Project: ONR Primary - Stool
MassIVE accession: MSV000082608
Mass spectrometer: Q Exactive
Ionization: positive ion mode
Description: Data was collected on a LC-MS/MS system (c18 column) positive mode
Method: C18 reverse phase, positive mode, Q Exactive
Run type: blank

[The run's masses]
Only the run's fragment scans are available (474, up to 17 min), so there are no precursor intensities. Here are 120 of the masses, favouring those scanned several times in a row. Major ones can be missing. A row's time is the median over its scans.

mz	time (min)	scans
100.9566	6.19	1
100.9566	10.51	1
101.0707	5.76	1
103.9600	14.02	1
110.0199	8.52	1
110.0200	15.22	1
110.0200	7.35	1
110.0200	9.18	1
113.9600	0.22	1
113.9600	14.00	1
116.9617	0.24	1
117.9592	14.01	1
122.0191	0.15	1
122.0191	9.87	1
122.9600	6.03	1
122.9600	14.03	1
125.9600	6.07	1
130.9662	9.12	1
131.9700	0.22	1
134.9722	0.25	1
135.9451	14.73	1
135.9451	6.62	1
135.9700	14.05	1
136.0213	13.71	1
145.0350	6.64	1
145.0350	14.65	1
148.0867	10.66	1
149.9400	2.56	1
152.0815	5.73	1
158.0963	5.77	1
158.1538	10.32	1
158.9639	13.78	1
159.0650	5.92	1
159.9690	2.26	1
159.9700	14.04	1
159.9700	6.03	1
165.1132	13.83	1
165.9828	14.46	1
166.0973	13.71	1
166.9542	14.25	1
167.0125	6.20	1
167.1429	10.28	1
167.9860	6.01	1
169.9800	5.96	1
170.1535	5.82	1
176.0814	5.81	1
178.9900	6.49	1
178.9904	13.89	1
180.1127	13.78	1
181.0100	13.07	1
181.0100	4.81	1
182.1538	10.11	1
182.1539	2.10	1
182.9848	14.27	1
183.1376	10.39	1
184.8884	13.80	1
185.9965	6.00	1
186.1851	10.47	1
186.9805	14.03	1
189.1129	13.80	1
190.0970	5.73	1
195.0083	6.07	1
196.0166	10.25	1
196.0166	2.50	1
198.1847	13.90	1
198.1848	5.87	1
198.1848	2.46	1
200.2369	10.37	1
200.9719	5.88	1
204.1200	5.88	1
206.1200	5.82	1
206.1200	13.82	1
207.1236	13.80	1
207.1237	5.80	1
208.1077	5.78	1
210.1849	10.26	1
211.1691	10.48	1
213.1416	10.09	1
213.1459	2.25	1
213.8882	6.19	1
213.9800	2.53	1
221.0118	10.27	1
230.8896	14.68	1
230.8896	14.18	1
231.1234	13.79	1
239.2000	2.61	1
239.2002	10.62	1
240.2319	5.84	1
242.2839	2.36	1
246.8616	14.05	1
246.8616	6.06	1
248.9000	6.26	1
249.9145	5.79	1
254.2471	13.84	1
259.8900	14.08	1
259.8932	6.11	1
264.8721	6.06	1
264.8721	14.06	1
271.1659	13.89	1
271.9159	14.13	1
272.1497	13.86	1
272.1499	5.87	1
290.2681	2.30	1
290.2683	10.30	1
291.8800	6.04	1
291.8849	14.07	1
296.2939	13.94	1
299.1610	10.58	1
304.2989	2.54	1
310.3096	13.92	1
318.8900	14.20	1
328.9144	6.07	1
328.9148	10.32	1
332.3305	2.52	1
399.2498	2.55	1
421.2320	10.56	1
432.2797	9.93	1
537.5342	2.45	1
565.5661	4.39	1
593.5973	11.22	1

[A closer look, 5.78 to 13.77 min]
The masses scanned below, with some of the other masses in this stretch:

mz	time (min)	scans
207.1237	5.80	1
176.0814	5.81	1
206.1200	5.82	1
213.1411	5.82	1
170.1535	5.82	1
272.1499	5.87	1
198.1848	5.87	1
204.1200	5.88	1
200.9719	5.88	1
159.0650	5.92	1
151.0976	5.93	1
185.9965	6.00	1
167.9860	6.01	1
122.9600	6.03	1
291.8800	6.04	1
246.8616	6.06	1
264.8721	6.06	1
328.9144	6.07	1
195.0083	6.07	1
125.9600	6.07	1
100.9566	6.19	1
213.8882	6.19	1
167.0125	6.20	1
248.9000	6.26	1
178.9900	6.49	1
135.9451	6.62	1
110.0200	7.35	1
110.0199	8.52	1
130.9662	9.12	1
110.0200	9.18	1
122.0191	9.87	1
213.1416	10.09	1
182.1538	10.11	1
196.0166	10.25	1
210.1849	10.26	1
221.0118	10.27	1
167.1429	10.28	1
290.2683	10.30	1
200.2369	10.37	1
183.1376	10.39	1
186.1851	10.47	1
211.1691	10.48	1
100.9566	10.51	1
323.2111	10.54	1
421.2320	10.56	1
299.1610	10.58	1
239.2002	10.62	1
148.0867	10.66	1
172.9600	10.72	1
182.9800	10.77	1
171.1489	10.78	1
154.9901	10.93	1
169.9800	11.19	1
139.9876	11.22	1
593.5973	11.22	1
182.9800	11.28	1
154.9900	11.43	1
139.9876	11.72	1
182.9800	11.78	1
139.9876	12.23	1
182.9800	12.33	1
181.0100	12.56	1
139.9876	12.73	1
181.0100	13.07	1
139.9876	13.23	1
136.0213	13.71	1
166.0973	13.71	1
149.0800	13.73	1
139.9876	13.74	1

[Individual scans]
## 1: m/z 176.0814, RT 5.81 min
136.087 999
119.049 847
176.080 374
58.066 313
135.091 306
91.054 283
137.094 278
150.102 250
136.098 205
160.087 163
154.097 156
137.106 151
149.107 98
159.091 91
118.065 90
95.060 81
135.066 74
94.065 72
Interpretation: Tentative composition C9H10N3O+.
Peak assignments:
- 91.054 = C7H7+
- 94.065 = C6H8N+
- 95.060 = C5H7N2+
- 118.065 = C8H8N+
- 119.049 = C8H7O+
- 176.080 = precursor

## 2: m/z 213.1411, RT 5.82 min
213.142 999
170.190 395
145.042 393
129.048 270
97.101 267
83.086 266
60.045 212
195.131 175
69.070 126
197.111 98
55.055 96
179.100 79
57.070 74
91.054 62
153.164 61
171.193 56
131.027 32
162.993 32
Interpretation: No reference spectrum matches. No formula scored well. Mass differences fit H2O to 195.131.

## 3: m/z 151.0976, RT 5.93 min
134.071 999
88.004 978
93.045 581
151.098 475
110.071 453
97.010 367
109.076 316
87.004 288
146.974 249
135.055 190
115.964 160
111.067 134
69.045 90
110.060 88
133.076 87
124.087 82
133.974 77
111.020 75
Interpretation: Tentative composition C7H11N4+.
Peak assignments:
- 69.045 = C3H5N2+
- 93.045 = C5H5N2+
- 109.076 = C6H9N2+
- 110.071 = C5H8N3+
- 111.067 = C4H7N4+
- 124.087 = C6H10N3+
- 134.071 = C7H8N3+
- 151.098 = precursor

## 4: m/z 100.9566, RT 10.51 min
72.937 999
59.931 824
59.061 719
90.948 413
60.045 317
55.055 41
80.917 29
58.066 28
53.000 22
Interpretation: Reads as inorganic or metal-containing ion.

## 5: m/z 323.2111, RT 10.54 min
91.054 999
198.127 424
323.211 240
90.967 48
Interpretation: Ion C21H27N2O+, likely [M+H]+ of C21H26N2O; structure open.
Candidates for C21H26N2O [M+H]+, with the chance of each:
- CCC(=O)N(c1ccccc1)C1CCN(Cc2ccccc2)CC1 35%
- 3-Cyclohexyl-1,1-dibenzylurea, O=C(NC1CCCCC1)N(Cc1ccccc1)Cc1ccccc1 9%
- not listed 56%
Peak assignments:
- 91.054 = C7H7+
- 198.127 = C14H16N+
- 323.211 = precursor

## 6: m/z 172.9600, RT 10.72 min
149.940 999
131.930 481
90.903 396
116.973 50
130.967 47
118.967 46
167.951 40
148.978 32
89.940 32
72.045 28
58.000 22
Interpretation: Reads as inorganic or metal-containing ion.

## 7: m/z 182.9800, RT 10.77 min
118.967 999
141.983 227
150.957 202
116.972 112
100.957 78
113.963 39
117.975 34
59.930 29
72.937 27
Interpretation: Reads as inorganic or metal-containing ion.

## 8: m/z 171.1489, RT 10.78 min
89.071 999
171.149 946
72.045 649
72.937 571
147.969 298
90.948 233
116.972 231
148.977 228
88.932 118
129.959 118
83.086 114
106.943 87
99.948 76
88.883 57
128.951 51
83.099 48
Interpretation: Tentative composition C9H19N2O+. The call may need more than this one scan.

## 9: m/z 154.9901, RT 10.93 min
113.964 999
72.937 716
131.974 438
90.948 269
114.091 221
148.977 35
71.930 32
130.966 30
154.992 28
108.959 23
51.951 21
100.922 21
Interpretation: Reads as inorganic or metal-containing ion.

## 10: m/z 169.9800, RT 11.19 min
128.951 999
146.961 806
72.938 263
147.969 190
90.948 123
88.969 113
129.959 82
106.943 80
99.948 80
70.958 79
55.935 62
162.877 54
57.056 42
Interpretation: Reads as inorganic or metal-containing ion.

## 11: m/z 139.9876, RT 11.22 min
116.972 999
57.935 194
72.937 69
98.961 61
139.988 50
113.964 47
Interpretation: Reads as inorganic or metal-containing ion.

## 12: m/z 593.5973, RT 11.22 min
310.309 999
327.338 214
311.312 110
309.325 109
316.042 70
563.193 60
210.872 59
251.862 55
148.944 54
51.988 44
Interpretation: Tentatively CCCCCCCCCCCCCCCCCC(=O)NCCNC(=O)CCCCCCCCCCCCCCCCC or a related isomer (C38H76N2O2, [M+H]+). Likely class: Fatty Acyls.
Candidates for C38H76N2O2 [M+H]+, with the chance of each:
- CCCCCCCCCCCCCCCCCC(=O)NCCNC(=O)CCCCCCCCCCCCCCCCC 46%
- not listed 54%
Peak assignments:
- 309.325 = C20H41N2+
- 310.309 = C20H40NO+
- 327.338 = C20H43N2O+

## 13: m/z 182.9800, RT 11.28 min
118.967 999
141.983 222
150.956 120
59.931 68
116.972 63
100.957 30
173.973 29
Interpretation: Reads as inorganic or metal-containing ion.

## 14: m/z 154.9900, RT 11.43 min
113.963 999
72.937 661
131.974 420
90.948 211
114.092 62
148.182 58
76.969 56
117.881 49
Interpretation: Reads as inorganic or metal-containing ion.

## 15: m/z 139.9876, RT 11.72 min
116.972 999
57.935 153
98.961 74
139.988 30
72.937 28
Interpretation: Reads as inorganic or metal-containing ion.

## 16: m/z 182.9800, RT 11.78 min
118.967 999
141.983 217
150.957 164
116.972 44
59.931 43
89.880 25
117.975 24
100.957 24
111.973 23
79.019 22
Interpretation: Reads as inorganic or metal-containing ion.

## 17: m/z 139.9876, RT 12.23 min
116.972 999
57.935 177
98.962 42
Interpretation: Reads as inorganic or metal-containing ion.

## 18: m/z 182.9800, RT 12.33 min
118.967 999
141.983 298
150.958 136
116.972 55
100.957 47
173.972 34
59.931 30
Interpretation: Reads as inorganic or metal-containing ion.

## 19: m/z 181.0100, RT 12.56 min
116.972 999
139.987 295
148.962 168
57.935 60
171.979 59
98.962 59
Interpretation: Reads as inorganic or metal-containing ion.

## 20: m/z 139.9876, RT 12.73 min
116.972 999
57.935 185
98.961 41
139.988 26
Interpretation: Reads as inorganic or metal-containing ion.

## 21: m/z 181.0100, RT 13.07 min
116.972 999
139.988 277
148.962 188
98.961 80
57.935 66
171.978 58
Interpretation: Reads as inorganic or metal-containing ion.

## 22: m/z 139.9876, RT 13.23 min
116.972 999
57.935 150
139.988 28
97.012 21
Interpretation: Reads as inorganic or metal-containing ion.

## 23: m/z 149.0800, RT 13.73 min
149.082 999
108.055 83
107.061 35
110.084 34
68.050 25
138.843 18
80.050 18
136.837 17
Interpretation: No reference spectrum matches. No formula scored well.

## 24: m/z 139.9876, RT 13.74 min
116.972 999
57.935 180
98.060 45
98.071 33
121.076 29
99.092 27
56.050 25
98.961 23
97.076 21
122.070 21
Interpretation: Probably not a sample metabolite as such: nickel adduct ion, NiC4H6N2+.

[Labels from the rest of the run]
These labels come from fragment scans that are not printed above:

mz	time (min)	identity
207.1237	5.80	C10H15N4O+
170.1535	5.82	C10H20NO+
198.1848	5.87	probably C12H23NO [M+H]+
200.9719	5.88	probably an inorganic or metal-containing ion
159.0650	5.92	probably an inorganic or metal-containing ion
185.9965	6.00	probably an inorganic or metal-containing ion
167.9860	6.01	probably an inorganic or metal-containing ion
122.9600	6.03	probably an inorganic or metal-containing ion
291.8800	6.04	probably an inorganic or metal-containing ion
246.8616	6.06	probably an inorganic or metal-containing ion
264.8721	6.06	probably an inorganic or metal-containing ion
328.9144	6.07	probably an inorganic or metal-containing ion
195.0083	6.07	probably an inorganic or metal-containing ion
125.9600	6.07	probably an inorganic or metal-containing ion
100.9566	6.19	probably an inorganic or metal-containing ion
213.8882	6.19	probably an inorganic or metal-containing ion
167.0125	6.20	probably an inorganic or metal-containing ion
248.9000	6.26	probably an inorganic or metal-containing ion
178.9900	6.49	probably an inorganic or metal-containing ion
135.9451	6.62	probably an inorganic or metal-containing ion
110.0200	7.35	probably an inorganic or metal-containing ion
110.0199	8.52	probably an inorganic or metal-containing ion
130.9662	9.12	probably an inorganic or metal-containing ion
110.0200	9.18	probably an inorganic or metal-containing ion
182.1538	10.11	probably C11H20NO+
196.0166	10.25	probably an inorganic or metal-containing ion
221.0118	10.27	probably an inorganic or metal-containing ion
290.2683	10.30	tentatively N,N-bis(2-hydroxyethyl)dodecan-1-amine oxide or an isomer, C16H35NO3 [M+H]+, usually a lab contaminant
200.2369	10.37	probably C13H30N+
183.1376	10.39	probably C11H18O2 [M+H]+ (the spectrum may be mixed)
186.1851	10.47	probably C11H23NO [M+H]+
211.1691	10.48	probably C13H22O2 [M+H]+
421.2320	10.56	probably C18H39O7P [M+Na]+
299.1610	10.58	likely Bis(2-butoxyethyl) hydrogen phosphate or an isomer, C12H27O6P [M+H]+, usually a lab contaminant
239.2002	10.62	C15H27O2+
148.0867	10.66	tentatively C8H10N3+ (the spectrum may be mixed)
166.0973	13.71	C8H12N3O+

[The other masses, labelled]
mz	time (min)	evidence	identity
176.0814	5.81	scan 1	tentatively C9H10N3O+
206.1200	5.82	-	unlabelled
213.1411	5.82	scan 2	unlabelled
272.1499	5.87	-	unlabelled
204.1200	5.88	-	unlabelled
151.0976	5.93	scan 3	tentatively C7H11N4+
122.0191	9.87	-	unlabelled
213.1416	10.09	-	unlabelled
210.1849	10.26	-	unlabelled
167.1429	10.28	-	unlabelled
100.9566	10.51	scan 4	probably an inorganic or metal-containing ion
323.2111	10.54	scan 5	probably C21H26N2O [M+H]+
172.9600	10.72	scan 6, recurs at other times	probably an inorganic or metal-containing ion (perhaps background, or a peak's tail)
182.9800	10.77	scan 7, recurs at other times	probably an inorganic or metal-containing ion (perhaps background, or a peak's tail)
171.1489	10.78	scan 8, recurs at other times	tentatively C9H19N2O+ (perhaps background, or a peak's tail)
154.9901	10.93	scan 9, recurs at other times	probably an inorganic or metal-containing ion (perhaps background, or a peak's tail)
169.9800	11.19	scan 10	probably an inorganic or metal-containing ion
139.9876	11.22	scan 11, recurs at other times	probably an inorganic or metal-containing ion (perhaps background, or a peak's tail)
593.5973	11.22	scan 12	tentatively CCCCCCCCCCCCCCCCCC(=O)NCCNC(=O)CCCCCCCCCCCCCCCCC or an isomer, C38H76N2O2 [M+H]+, usually a lab contaminant
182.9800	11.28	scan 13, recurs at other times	probably an inorganic or metal-containing ion (perhaps background, or a peak's tail)
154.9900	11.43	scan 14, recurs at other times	probably an inorganic or metal-containing ion (perhaps background, or a peak's tail)
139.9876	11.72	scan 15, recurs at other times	probably an inorganic or metal-containing ion (perhaps background, or a peak's tail)
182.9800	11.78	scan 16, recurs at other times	probably an inorganic or metal-containing ion (perhaps background, or a peak's tail)
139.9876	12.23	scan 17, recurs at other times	probably an inorganic or metal-containing ion (perhaps background, or a peak's tail)
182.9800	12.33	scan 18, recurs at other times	probably an inorganic or metal-containing ion (perhaps background, or a peak's tail)
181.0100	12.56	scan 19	probably an inorganic or metal-containing ion
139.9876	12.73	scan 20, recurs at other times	probably an inorganic or metal-containing ion (perhaps background, or a peak's tail)
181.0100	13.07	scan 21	probably an inorganic or metal-containing ion
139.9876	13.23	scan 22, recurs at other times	probably an inorganic or metal-containing ion (perhaps background, or a peak's tail)
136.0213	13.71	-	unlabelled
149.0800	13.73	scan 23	unlabelled
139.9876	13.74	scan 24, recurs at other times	probably a nickel adduct ion (perhaps background, or a peak's tail)